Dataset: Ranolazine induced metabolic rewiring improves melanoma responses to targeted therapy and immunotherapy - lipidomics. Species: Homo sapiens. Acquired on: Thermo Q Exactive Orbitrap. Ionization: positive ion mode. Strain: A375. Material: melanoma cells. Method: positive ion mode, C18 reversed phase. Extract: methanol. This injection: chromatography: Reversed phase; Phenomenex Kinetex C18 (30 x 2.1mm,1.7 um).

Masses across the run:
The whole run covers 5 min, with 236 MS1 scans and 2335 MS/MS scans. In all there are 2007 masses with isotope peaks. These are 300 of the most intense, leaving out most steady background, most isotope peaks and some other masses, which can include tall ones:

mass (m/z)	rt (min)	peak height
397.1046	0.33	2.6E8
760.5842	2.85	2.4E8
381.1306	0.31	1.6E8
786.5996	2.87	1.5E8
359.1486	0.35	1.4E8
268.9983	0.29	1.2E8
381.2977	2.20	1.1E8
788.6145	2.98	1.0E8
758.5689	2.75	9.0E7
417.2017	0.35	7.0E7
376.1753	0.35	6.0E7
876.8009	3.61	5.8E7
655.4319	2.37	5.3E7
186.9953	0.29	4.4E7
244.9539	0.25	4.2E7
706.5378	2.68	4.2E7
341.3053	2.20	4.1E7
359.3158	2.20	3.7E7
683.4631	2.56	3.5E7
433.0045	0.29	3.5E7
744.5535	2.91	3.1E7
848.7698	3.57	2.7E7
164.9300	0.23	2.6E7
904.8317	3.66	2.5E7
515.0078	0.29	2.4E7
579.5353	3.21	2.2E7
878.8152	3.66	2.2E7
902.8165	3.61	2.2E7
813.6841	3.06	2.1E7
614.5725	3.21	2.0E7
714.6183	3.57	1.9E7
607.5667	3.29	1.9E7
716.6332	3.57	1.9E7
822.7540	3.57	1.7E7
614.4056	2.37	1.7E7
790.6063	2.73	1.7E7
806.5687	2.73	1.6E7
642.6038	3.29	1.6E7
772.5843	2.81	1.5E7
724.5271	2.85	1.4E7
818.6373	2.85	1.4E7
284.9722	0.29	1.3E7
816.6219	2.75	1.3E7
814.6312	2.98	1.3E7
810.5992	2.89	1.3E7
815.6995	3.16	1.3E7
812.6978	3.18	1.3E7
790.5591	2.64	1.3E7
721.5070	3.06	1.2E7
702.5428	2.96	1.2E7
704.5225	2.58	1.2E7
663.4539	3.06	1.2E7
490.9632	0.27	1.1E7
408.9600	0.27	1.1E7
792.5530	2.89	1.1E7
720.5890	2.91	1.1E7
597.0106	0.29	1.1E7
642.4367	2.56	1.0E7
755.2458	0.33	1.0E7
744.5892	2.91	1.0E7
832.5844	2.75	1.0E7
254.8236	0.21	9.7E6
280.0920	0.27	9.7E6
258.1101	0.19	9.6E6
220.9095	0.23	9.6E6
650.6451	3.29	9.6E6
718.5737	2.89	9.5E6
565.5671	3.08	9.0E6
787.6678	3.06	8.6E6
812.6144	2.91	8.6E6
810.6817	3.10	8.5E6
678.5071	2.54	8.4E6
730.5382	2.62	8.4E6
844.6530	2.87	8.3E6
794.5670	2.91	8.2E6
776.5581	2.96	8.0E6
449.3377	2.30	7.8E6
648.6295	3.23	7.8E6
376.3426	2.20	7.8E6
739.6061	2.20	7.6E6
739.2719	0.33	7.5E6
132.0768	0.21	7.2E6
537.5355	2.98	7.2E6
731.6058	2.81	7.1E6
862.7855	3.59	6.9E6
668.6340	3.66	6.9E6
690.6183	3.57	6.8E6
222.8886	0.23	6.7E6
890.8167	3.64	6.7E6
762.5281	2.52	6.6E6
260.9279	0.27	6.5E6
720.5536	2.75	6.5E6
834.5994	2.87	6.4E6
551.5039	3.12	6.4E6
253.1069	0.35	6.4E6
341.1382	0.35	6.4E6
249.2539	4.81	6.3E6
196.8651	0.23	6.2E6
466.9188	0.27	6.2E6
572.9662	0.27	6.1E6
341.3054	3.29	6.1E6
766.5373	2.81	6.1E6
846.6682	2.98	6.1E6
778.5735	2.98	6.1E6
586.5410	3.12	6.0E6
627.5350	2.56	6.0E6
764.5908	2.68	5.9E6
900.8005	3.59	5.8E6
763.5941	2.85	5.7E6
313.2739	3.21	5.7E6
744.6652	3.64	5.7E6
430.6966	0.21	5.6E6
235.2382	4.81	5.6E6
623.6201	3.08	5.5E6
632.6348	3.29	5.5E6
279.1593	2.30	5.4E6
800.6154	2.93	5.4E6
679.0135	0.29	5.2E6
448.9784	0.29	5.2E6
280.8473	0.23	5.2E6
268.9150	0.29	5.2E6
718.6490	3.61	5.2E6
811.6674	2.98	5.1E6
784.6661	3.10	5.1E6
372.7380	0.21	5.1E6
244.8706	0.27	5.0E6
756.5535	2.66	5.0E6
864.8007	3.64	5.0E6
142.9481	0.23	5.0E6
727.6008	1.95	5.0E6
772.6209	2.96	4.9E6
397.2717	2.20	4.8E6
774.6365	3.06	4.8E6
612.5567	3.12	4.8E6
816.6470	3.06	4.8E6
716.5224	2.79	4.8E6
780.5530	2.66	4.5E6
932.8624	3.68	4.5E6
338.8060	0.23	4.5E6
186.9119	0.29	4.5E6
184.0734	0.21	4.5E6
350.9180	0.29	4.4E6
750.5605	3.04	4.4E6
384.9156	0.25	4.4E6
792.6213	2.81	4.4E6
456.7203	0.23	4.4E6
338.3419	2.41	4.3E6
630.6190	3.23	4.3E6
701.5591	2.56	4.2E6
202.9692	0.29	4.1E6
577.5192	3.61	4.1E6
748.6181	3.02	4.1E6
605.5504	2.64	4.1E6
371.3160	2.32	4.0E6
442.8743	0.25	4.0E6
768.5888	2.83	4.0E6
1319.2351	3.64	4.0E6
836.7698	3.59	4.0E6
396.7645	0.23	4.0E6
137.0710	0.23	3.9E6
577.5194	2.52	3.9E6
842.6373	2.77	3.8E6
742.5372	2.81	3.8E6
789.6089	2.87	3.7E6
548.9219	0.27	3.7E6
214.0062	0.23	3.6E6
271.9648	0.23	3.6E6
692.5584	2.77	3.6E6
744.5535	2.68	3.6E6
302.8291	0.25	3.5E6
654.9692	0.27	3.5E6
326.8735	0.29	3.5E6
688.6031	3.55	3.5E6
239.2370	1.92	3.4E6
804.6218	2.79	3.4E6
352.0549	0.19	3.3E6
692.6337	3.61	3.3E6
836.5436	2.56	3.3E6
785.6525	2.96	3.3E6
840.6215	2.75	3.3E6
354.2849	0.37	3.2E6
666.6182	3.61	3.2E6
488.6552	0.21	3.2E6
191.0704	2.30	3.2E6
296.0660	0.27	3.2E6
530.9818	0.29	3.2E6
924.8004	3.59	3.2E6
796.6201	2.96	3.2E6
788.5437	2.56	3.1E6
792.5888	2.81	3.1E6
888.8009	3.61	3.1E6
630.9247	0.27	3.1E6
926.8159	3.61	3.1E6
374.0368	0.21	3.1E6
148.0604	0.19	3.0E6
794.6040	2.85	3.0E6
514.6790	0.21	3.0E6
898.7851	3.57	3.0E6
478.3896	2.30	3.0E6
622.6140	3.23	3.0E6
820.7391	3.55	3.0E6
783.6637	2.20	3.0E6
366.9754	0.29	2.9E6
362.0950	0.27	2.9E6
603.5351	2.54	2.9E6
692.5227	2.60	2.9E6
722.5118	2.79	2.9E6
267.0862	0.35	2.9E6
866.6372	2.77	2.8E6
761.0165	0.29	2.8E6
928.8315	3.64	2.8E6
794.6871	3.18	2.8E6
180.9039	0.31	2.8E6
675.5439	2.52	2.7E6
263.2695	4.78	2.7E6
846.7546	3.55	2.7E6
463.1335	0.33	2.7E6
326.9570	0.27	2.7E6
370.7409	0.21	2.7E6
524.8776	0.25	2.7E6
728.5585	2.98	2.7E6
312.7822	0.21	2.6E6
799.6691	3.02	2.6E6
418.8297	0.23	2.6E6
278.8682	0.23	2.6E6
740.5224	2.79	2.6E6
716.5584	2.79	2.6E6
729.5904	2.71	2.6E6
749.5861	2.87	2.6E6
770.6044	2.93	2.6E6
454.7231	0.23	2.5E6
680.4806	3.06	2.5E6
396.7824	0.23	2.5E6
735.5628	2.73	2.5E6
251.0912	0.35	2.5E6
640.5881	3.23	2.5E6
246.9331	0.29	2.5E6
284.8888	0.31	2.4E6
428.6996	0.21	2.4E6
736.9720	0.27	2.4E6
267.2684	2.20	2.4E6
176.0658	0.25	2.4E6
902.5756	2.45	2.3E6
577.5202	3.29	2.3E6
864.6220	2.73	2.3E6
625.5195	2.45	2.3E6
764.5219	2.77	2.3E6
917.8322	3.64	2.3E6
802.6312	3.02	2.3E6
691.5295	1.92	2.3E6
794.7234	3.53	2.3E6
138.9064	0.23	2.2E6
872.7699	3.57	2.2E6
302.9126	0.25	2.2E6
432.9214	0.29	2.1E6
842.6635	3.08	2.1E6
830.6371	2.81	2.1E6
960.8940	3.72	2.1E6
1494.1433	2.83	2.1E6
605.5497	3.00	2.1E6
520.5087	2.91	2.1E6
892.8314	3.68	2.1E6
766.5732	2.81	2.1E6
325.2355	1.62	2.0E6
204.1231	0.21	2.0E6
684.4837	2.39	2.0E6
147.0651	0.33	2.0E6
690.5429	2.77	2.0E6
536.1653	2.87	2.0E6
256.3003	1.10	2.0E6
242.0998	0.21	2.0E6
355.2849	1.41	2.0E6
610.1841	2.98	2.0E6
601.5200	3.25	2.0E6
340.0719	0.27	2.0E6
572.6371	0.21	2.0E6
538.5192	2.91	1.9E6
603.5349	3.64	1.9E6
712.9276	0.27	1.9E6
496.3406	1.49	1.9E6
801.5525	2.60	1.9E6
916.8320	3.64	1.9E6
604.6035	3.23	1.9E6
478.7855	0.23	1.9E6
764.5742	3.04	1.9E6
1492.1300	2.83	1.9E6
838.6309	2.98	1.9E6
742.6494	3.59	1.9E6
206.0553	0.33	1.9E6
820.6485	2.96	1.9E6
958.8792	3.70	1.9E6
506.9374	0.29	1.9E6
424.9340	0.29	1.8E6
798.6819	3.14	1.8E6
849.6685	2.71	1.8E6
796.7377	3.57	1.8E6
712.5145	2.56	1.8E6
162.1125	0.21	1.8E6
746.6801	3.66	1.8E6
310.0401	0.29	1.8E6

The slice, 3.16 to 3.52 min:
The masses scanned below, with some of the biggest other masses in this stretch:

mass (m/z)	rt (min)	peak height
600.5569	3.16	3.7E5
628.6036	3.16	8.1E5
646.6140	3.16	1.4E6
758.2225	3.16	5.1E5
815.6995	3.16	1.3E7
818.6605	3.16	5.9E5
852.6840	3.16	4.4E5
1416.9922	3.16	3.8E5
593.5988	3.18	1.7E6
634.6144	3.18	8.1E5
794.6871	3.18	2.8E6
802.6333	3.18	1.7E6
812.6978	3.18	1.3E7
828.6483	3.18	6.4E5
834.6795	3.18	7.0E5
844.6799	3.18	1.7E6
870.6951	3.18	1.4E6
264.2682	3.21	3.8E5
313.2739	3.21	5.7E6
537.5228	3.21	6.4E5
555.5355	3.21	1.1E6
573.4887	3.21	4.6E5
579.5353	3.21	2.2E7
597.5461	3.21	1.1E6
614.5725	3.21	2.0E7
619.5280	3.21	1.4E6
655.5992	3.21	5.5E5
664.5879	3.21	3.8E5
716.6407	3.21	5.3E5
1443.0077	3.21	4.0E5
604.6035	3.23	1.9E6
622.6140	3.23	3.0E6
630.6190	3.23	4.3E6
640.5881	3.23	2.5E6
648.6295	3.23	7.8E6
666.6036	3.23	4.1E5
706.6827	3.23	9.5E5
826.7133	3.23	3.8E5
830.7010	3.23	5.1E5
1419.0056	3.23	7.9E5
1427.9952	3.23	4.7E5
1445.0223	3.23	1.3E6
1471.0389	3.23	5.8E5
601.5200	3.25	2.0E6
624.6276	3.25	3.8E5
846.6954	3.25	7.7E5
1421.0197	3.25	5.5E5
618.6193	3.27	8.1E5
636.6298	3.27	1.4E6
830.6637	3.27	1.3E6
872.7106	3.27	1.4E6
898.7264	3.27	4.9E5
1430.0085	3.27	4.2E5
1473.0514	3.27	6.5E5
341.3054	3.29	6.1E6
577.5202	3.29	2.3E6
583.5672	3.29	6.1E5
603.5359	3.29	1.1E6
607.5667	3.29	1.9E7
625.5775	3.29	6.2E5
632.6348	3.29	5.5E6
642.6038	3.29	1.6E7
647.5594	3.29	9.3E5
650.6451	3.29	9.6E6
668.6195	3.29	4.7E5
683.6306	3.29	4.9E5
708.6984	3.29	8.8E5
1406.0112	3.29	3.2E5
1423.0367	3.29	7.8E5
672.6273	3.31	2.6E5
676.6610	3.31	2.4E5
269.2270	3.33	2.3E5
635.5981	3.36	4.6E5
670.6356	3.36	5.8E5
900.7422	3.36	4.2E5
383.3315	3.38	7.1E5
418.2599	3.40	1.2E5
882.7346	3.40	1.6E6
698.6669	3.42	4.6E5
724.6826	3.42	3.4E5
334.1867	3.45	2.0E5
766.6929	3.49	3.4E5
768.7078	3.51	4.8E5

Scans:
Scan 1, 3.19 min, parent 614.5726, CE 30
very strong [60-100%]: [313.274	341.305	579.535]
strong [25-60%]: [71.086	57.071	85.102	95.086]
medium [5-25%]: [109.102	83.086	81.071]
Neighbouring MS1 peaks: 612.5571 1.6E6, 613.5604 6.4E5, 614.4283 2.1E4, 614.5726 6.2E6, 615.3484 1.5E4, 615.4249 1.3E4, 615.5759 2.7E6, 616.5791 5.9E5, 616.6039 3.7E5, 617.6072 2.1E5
DG 16:0_18:0, C37H72O5, [M+NH4]+; diacylglycerol by its class-specific fragments. The spectrum gives chain length, not branching or attachment site.
Annotated peaks:
109.102 C8H13+
95.086 C7H11+
85.102 C6H13+
83.086 C6H11+
81.071 C6H9+
71.086 C5H11+
57.071 C4H9+

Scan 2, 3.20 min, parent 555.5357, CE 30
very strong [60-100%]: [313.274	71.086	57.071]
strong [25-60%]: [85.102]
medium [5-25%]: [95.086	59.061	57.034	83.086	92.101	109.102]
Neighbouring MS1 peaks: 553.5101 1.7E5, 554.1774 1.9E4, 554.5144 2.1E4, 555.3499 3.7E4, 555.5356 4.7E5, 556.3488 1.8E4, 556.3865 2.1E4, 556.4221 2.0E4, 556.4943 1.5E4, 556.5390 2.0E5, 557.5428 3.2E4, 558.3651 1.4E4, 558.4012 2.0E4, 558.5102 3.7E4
Composition C35H71O4+; not identified further. Confidence 1.00. Likely class: Glycerolipids.
Annotated peaks:
109.102 C8H13+
95.086 C7H11+
85.102 C6H13+
83.086 C6H11+
71.086 C5H11+
57.071 C4H9+
57.034 C3H5O+

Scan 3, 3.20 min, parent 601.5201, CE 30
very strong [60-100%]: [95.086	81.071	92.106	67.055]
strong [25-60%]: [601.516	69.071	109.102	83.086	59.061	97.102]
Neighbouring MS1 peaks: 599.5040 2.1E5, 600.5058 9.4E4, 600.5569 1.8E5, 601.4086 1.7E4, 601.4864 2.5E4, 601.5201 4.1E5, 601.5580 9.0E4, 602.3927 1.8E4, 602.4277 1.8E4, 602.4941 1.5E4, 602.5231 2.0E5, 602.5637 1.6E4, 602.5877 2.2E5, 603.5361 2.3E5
By mass alone: 109.102 C8H13+, 97.102 C7H13+, 95.086 C7H11+, 83.086 C6H11+, 81.071 C6H9+, 69.071 C5H9+, 67.055 C5H7+, 59.061 C2H7N2+. No confident formula. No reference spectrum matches.

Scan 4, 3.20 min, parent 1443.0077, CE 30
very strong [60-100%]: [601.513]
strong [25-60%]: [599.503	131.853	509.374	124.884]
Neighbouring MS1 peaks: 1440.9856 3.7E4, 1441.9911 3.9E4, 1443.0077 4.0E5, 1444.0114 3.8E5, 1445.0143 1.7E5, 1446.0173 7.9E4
Best ion formula, uncertain: C79H146NO17P2+. Some main peaks are unassigned, so the spectrum may be mixed.

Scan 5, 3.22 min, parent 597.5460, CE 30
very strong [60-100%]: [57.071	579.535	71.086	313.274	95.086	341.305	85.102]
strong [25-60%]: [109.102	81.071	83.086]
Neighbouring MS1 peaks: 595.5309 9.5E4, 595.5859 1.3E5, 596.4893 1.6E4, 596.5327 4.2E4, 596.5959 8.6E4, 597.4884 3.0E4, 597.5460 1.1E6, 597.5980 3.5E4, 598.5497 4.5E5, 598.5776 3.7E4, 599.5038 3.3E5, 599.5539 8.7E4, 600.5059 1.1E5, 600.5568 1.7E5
Appears at about the same time as scan 1, and the two masses fit one molecule, C37H72O5, as [M+NH4]+ there and [M+H]+ here. So this ion is probably C37H73O5+.
Annotated peaks:
109.102 C8H13+
95.086 C7H11+
85.102 C6H13+
83.086 C6H11+
81.071 C6H9+
71.086 C5H11+
57.071 C4H9+

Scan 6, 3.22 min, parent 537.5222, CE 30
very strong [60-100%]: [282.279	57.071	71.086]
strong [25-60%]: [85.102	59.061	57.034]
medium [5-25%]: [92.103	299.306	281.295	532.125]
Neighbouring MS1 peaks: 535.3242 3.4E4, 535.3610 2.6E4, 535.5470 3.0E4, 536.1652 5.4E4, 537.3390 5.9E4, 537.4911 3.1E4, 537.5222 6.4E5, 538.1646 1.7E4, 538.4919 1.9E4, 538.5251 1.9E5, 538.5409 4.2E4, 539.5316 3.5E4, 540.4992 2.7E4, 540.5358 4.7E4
Composition C35H69O3+; not identified further. Confidence 0.94. Likely class: Glycerolipids. Another ion of the same compound would help confirm this.
Annotated peaks:
85.102 C6H13+
71.086 C5H11+
57.071 C4H9+
57.034 C3H5O+

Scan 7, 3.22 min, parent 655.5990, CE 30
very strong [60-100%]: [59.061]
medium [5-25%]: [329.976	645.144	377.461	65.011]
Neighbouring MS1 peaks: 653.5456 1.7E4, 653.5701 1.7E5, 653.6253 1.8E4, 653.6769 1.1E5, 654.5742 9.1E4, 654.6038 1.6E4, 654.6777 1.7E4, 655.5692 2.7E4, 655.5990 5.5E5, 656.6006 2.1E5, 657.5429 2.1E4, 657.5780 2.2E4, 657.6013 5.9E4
Composition C39H79N2O5+; not identified further. Another ion of the same compound would help confirm this. Confidence 0.98.
Annotated peaks:
59.061 C2H7N2+

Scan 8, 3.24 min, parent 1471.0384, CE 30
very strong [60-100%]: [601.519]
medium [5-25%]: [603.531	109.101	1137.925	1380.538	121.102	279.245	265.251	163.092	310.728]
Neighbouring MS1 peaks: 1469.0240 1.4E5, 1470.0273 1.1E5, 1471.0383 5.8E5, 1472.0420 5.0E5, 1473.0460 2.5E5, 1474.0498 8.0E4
Best ion formula, uncertain: C81H150NO17P2+. Some main peaks are unassigned, so the spectrum may be mixed.

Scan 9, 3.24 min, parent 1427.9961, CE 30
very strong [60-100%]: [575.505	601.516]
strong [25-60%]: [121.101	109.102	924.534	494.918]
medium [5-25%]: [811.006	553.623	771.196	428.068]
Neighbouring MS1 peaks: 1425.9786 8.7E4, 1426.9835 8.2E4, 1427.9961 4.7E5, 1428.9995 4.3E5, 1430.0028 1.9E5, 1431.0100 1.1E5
Composition C79H145O17P2+; not identified further. Another ion of the same compound would help confirm this. Some main peaks are unassigned, so the spectrum may be mixed.

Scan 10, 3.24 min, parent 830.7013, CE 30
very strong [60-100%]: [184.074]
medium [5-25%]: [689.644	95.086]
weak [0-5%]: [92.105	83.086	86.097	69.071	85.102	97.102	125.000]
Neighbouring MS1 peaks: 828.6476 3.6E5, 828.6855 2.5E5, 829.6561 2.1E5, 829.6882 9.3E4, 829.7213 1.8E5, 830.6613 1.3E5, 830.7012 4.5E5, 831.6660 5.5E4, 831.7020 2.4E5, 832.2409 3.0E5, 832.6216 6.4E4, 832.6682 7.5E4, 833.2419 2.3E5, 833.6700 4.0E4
Lipid: PC O-40:1 (C48H96NO7P, [M+H]+).
Annotated peaks:
184.074 C5H15NO4P+
95.086 C7H11+
86.097 C5H12N+
83.086 C6H11+
69.071 C5H9+

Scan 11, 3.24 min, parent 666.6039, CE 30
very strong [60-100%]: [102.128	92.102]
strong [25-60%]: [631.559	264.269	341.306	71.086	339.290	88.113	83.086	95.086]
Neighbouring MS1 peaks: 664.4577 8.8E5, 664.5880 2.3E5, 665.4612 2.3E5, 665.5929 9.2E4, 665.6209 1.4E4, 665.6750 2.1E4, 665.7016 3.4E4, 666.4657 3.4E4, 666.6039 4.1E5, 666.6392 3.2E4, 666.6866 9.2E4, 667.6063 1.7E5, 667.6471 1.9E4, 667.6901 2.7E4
Best ion formula, uncertain: C41H80NO5+. Confidence 0.81.
Annotated peaks:
339.290 C21H39O3+
264.269 C18H34N+
95.086 C7H11+
83.086 C6H11+
71.086 C5H11+

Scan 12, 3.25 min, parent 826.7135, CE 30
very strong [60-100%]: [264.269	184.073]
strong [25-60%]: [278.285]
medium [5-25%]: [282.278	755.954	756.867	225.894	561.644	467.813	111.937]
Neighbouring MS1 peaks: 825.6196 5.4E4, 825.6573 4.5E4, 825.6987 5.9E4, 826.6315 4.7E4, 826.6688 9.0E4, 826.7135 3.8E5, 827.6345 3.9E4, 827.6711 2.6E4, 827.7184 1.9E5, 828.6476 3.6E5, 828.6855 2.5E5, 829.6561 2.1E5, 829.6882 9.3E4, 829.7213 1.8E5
HexCer 43:1;O2, C49H95NO8, [M+H]+; hexosylceramide by its class-specific fragments.
Annotated peaks:
278.285 C19H36N+
264.269 C18H34N+

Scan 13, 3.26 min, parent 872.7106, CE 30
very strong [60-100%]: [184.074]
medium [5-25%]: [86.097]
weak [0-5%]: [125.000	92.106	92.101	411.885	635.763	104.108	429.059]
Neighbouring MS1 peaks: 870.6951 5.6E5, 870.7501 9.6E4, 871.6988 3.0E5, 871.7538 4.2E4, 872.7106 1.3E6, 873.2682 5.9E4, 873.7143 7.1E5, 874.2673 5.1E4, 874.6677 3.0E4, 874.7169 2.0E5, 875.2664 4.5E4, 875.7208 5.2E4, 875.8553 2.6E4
[M+H]+ of PC 42:1, C50H98NO8P (rule-based lipid annotation). Sum composition; the individual chains are not resolved.
Annotated peaks:
184.074 C5H15NO4P+
86.097 C5H12N+

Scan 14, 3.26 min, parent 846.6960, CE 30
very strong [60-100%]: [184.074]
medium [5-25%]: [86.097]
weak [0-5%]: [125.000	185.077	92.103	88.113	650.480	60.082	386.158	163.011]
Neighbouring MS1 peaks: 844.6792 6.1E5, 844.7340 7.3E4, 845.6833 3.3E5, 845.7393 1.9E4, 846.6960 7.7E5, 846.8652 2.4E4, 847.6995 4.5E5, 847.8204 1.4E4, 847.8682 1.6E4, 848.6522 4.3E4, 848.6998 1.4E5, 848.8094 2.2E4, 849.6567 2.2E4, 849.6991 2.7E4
Level 3: PC 40:0 | C48H96NO8P | [M+H]+.
Annotated peaks:
184.074 C5H15NO4P+
86.097 C5H12N+

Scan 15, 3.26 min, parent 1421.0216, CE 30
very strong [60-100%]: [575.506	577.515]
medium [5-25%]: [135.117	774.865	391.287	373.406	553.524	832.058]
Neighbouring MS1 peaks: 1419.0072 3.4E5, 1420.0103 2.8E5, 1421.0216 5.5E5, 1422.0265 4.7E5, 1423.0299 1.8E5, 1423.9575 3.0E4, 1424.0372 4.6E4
Best ion formula, uncertain: C77H148NO17P2+. Some main peaks are unassigned, so the spectrum may be mixed.

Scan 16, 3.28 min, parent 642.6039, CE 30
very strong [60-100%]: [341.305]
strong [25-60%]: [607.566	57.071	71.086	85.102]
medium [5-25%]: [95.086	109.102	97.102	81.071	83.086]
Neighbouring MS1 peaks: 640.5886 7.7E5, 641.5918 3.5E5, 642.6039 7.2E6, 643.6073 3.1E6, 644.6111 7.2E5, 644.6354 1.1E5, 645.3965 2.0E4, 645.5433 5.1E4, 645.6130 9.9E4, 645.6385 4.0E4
The fragments point to diacylglycerol: DG 18:0_18:0, C39H76O5, [M+NH4]+.
Annotated peaks:
109.102 C8H13+
97.102 C7H13+
95.086 C7H11+
85.102 C6H13+
83.086 C6H11+
81.071 C6H9+
71.086 C5H11+
57.071 C4H9+

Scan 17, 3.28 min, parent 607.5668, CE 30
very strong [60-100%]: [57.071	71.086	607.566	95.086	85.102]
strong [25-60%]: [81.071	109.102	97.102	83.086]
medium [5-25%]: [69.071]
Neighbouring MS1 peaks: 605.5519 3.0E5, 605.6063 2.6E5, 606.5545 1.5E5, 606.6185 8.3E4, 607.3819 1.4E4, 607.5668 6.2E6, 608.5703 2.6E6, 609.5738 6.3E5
Comes out with scan 16, and the two masses fit one molecule, C39H76O5, as [M+NH4]+ there and [M+H-H2O]+ here. So this ion is probably C39H75O4+.
Annotated peaks:
607.566 precursor
109.102 C8H13+
97.102 C7H13+
95.086 C7H11+
85.102 C6H13+
83.086 C6H11+
81.071 C6H9+
71.086 C5H11+
69.071 C5H9+
57.071 C4H9+

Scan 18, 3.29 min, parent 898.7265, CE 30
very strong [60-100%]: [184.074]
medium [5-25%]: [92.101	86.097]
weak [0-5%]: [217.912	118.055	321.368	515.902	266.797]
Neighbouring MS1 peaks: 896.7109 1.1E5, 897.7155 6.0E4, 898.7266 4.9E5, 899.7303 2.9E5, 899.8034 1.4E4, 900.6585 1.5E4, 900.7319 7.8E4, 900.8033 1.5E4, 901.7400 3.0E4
Fragments are those of a phosphatidylcholine. Mass fits PC 44:2, C52H100NO8P, as [M+H]+.
Annotated peaks:
184.074 C5H15NO4P+
86.097 C5H12N+

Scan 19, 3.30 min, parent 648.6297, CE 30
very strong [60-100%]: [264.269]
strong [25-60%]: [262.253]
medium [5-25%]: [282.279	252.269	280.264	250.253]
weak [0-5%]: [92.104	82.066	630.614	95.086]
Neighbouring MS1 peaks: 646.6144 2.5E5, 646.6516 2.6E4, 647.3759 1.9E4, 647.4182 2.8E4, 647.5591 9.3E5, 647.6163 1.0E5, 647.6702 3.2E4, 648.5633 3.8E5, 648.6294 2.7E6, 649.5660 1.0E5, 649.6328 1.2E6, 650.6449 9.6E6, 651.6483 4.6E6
Best ion formula, uncertain: C42H82NO3+. Another ion of the same compound would help confirm this.

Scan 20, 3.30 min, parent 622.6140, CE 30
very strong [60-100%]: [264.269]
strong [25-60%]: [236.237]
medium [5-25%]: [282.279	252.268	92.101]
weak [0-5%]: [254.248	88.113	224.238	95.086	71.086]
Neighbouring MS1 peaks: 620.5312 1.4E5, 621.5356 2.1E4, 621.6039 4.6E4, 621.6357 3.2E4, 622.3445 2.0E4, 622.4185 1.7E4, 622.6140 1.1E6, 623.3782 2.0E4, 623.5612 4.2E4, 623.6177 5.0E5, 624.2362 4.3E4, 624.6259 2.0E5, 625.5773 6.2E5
Fragments are those of a ceramide. Mass fits Cer 40:1;O2, C40H79NO3, as [M+H]+.
Annotated peaks:
224.238 C15H30N+
88.113 C5H14N+

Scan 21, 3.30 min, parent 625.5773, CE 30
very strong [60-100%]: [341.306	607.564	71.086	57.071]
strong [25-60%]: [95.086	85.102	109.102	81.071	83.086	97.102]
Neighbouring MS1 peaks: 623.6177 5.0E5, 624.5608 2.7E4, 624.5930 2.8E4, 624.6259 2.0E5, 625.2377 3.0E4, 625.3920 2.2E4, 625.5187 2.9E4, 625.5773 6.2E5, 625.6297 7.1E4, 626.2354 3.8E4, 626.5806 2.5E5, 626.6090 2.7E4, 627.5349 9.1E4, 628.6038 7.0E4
Comes out with scan 16, and the two masses fit one molecule, C39H76O5, as [M+NH4]+ there and [M+H]+ here. That would make the ion C39H77O5+.
Annotated peaks:
109.102 C8H13+
97.102 C7H13+
95.086 C7H11+
85.102 C6H13+
83.086 C6H11+
81.071 C6H9+
71.086 C5H11+
57.071 C4H9+

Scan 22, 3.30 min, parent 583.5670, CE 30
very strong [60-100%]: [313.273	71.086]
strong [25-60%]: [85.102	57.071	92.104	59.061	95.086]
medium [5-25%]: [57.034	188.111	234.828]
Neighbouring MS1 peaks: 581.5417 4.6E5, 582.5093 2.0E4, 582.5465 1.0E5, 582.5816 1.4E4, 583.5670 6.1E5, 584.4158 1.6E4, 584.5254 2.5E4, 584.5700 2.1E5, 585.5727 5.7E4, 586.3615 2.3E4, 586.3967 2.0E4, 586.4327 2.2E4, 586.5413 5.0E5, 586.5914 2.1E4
Composition C37H75O4+; not identified further. Confidence 1.00. Likely class: Glycerolipids.
Annotated peaks:
95.086 C7H11+
85.102 C6H13+
71.086 C5H11+
57.071 C4H9+
57.034 C3H5O+

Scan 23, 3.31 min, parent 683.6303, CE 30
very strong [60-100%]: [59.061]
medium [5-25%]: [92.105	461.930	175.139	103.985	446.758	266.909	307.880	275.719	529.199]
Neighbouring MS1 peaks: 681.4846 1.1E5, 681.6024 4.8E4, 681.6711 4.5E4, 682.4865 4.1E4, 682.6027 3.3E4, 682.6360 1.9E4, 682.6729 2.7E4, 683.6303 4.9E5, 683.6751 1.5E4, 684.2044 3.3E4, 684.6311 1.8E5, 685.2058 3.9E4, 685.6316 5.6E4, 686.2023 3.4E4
Composition C41H83N2O5+; not identified further. Another ion of the same compound would help confirm this. Confidence 0.98.
Annotated peaks:
59.061 C2H7N2+

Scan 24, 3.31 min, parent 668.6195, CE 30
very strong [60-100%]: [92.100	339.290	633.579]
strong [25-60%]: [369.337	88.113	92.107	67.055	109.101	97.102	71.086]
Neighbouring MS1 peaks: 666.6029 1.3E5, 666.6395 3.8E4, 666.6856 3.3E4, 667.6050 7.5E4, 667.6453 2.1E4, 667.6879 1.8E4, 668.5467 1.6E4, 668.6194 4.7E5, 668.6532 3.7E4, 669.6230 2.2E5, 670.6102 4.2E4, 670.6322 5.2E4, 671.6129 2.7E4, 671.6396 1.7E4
Best ion formula, uncertain: C41H82NO5+.

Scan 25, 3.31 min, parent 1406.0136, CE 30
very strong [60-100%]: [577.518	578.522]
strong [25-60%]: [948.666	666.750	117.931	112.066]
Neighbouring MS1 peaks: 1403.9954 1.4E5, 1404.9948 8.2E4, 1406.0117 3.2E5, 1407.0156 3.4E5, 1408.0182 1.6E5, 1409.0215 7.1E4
Best ion formula, uncertain: C77H147O17P2+. Some main peaks are unassigned, so the spectrum may be mixed.

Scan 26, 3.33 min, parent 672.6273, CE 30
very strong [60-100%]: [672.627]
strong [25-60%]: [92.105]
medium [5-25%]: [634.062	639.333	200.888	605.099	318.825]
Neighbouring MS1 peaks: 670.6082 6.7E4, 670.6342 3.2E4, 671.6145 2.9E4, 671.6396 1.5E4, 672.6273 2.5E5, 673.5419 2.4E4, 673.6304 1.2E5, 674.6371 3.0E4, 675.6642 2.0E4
Composition C42H83NNaO3+; not identified further. Another ion of the same compound would help confirm this. Some main peaks are unassigned, so the spectrum may be mixed.

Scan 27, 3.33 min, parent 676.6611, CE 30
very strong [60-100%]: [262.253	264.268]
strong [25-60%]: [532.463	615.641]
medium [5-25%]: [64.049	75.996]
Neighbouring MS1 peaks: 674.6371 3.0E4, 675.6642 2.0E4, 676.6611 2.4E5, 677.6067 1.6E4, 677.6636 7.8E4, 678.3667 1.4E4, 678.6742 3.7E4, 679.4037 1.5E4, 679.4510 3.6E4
Best ion formula, uncertain: C44H86NO3+.

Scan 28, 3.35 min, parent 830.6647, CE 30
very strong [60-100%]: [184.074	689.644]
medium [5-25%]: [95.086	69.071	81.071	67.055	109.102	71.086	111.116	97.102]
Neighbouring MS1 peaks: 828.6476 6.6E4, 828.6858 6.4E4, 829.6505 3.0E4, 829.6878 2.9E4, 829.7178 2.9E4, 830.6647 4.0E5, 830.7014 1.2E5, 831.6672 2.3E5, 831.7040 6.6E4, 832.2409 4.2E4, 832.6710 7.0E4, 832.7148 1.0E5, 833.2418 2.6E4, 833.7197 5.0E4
Composition C47H93NO8P+; not identified further. Confidence 0.99. Likely class: Glycerophospholipids.
Annotated peaks:
184.074 C5H15NO4P+
109.102 C8H13+
97.102 C7H13+
95.086 C7H11+
81.071 C6H9+
71.086 C5H11+
69.071 C5H9+
67.055 C5H7+

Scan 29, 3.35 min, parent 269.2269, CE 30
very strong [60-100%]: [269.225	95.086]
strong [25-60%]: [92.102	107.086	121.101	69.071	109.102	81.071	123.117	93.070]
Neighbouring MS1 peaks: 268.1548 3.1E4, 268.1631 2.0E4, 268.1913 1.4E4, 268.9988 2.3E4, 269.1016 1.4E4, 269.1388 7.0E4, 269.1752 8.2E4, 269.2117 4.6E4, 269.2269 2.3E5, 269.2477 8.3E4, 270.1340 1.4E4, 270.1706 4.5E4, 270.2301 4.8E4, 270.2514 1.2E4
By mass alone: 123.117 C9H15+, 121.101 C9H13+, 109.102 C8H13+, 107.086 C8H11+, 95.086 C7H11+, 93.070 C7H9+, 81.071 C6H9+, 69.071 C5H9+. No confident formula. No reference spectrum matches. The spectrum may be mixed.

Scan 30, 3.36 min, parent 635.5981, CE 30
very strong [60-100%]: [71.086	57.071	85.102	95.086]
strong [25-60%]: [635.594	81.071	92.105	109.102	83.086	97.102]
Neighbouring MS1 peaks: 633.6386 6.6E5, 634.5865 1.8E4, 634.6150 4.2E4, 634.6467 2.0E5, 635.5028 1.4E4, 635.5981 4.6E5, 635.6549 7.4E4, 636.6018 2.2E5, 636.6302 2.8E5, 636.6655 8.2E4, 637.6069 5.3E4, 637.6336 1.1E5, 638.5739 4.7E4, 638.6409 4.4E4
Ranked ion formulas (unconfirmed): C41H79O4+ 0.81. Top candidate: [M+H]+ of C41H78O4. Assuming C41H79O4+: assigned ions: 109.102 C8H13+, 97.102 C7H13+, 95.086 C7H11+, 85.102 C6H13+, 83.086 C6H11+, 81.071 C6H9+, 71.086 C5H11+, 57.071 C4H9+. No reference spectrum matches.

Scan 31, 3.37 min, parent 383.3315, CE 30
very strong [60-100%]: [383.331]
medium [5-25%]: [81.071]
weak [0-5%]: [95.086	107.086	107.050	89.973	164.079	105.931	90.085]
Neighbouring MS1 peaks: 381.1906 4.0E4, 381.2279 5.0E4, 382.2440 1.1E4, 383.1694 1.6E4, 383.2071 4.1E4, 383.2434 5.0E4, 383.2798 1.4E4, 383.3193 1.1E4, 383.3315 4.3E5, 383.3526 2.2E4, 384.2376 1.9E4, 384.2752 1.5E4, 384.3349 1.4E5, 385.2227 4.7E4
C27H43O+; most likely C27H42O as [M+H]+. No structure assigned. Confidence 0.82. Likely class: Steroids and steroid derivatives.
Structure candidates for C27H42O [M+H]+, most likely first:
3,5-cholestadien-7-one, CC(C)CCCC(C)C1CCC2C3C(=O)C=C4C=CCCC4(C)C3CCC12C, p=0.16
CC(C)CCCC(C)C1CCC2C3=CC(=O)C45CC4CCC5(C)C3CCC21C, p=0.08
CC(C)CCCC(C)C1CCC2C3=CC=C4CC(=O)CCC4(C)C3CCC21C, p=0.07
CC(C)CCCC(C)C1CCC2C3=CC(=O)C4CC=CCC4(C)C3CCC21C, p=0.05
CC(C)CCCC(C)C1CCC2C3C(C=O)=C4C=CCCC4(C)C3CCC12C, p=0.04
something else, p=0.60
Annotated peaks:
383.331 precursor
107.086 C8H11+
107.050 C7H7O+
95.086 C7H11+
81.071 C6H9+

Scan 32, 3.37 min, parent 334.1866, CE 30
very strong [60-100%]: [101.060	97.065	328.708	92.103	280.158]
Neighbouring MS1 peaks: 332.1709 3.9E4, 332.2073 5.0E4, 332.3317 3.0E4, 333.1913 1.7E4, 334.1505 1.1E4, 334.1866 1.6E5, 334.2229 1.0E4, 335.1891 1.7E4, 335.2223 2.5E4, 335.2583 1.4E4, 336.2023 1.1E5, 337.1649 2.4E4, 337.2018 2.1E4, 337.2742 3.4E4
Best ion formula, uncertain: C15H28NO7+. A better scan would help confirm this.

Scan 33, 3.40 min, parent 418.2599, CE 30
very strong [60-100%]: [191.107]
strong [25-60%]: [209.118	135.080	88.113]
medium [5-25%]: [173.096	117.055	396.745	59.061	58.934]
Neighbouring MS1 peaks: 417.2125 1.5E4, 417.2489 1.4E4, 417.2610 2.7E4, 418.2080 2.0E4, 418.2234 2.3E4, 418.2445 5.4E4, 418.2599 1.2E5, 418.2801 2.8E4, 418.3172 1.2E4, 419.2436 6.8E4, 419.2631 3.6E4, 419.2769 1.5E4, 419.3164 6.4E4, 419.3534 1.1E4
Composition C24H36NO5+; not identified further. Confidence 1.00. Likely class: Benzene and substituted derivatives.
Annotated peaks:
209.118 C12H17O3+
191.107 C12H15O2+
173.096 C12H13O+
135.080 C9H11O+
117.055 C5H9O3+

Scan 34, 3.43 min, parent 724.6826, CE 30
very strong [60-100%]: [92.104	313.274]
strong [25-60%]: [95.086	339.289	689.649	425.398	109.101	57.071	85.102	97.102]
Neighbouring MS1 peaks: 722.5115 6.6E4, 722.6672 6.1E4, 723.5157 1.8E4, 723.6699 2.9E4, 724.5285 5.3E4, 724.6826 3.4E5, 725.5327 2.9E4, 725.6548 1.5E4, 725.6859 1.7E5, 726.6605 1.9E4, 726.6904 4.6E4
DG 42:1, C45H86O5, [M+NH4]+; diacylglycerol by its class-specific fragments.
Annotated peaks:
689.649 C45H85O4+ (H2O + NH3 lost)
109.101 C8H13+
97.102 C7H13+
95.086 C7H11+
85.102 C6H13+
57.071 C4H9+

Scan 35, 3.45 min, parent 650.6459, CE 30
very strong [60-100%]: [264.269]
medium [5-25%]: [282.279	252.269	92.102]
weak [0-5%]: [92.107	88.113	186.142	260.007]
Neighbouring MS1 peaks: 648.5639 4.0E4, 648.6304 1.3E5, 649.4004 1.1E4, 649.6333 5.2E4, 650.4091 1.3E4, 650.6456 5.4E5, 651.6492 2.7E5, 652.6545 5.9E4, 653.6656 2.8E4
Cer 18:1;O2/24:0, C42H83NO3, [M+H]+; ceramide by its class-specific fragments.

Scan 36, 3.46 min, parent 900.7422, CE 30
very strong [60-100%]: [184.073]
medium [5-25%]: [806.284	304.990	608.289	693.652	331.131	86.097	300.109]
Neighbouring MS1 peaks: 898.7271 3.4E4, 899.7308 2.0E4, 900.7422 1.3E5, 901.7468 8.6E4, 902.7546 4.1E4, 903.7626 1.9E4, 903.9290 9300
Lipid: PC 44:1 (C52H102NO8P, [M+H]+). Only the total of carbons and double bonds is known.
Annotated peaks:
86.097 C5H12N+

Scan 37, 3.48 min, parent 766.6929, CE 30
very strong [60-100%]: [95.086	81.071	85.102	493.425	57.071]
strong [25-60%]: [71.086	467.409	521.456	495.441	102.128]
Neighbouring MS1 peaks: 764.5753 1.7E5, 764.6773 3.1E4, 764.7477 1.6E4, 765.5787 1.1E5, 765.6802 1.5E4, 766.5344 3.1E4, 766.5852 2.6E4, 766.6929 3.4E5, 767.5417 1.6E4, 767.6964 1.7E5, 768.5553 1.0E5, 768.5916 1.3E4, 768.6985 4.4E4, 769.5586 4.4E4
Composition C47H92NO6+; not identified further. Confidence 0.99. Likely class: Glycerolipids.
Annotated peaks:
95.086 C7H11+
85.102 C6H13+
81.071 C6H9+
71.086 C5H11+
57.071 C4H9+

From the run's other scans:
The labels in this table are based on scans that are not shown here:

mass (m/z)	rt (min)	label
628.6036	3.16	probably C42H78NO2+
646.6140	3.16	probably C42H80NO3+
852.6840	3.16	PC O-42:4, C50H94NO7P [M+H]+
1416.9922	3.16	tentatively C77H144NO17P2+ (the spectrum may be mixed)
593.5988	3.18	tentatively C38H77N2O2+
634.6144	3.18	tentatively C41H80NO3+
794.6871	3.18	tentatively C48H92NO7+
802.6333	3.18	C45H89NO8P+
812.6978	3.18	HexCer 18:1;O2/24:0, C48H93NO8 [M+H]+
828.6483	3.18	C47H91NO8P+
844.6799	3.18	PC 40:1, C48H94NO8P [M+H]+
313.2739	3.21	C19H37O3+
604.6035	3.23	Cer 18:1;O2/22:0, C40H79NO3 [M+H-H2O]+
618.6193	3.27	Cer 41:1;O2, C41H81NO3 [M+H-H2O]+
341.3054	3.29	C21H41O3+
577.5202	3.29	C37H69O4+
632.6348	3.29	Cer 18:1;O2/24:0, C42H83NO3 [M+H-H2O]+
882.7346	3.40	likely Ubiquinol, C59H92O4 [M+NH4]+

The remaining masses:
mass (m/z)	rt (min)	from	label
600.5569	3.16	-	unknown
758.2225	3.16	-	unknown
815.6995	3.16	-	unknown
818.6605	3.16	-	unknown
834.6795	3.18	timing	probably [M+Na]+ of the molecule that gives 812.6978 (HexCer 18:1;O2/24:0)
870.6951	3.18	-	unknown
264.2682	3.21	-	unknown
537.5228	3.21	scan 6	probably C35H69O3+
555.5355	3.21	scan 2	C35H71O4+
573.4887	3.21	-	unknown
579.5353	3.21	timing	probably [M+H-H2O]+ of the molecule that gives 614.5725 (DG 16:0_18:0)
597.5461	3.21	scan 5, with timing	probably [M+H]+ of the molecule that gives 614.5725 (DG 16:0_18:0)
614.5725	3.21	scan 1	DG 16:0_18:0, C37H72O5 [M+NH4]+
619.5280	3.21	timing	probably [M+Na]+ of the molecule that gives 614.5725 (DG 16:0_18:0)
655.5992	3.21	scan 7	probably C39H79N2O5+
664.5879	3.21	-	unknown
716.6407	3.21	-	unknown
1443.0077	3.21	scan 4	tentatively C79H146NO17P2+ (the spectrum may be mixed)
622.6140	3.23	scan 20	Cer 40:1;O2, C40H79NO3 [M+H]+
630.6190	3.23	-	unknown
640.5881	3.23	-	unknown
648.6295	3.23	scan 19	tentatively C42H82NO3+
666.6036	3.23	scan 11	tentatively C41H80NO5+
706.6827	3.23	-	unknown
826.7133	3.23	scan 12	HexCer 43:1;O2, C49H95NO8 [M+H]+
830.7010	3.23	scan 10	PC O-40:1, C48H96NO7P [M+H]+
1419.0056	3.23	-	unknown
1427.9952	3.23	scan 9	probably C79H145O17P2+ (the spectrum may be mixed)
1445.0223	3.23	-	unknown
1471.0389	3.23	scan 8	tentatively C81H150NO17P2+ (the spectrum may be mixed)
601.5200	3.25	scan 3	unknown
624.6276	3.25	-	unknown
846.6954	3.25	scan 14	PC 40:0, C48H96NO8P [M+H]+
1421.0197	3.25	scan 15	tentatively C77H148NO17P2+ (the spectrum may be mixed)
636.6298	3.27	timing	probably [M+H]+ of the molecule that gives 618.6193 (Cer 41:1;O2)
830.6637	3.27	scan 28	C47H93NO8P+
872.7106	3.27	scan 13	PC 42:1, C50H98NO8P [M+H]+
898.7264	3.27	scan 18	PC 44:2, C52H100NO8P [M+H]+
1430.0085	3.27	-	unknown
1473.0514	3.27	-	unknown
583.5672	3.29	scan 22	C37H75O4+
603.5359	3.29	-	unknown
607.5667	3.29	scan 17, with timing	probably [M+H-H2O]+ of the molecule that gives 642.6038 (DG 18:0_18:0)
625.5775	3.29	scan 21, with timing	probably [M+H]+ of the molecule that gives 642.6038 (DG 18:0_18:0)
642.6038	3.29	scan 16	DG 18:0_18:0, C39H76O5 [M+NH4]+
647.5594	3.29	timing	probably [M+Na]+ of the molecule that gives 642.6038 (DG 18:0_18:0)
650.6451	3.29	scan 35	Cer 18:1;O2/24:0, C42H83NO3 [M+H]+
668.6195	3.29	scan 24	tentatively C41H82NO5+
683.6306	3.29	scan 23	probably C41H83N2O5+
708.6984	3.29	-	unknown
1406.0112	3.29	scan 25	tentatively C77H147O17P2+ (the spectrum may be mixed)
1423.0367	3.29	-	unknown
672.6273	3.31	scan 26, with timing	probably [M+Na]+ of the molecule that gives 650.6451 (Cer 18:1;O2/24:0)
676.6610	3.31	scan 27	tentatively C44H86NO3+
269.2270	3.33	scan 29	unknown
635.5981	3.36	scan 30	unknown
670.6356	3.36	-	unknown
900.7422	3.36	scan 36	PC 44:1, C52H102NO8P [M+H]+
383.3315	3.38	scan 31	probably C27H42O [M+H]+
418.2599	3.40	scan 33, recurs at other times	C24H36NO5+ (perhaps background, or a peak's tail)
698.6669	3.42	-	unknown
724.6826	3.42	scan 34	DG 42:1, C45H86O5 [M+NH4]+
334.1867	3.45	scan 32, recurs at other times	tentatively C15H28NO7+ (perhaps background, or a peak's tail)
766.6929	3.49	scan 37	C47H92NO6+
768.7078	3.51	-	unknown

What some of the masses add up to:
- At 3.18 min, 2 masses probably come from one molecule, HexCer 18:1;O2/24:0 (C48H93NO8): 812.6978 [M+H]+ and 834.6795 [M+Na]+.
- At 3.21 min, 4 masses probably come from one molecule, DG 16:0_18:0 (C37H72O5): 614.5725 [M+NH4]+, 597.5461 [M+H]+, 619.5280 [M+Na]+ and 579.5353 [M+H-H2O]+.
- At 3.27 min, 2 masses probably come from one molecule, Cer 41:1;O2 (C41H81NO3): 618.6193 [M+H-H2O]+ and 636.6298 [M+H]+.
- At 3.29 min, 4 masses probably come from one molecule, DG 18:0_18:0 (C39H76O5): 642.6038 [M+NH4]+, 625.5775 [M+H]+, 647.5594 [M+Na]+ and 607.5667 [M+H-H2O]+.
- At 3.29 min, 2 masses probably come from one molecule, Cer 18:1;O2/24:0 (C42H83NO3): 650.6451 [M+H]+ and 672.6273 [M+Na]+.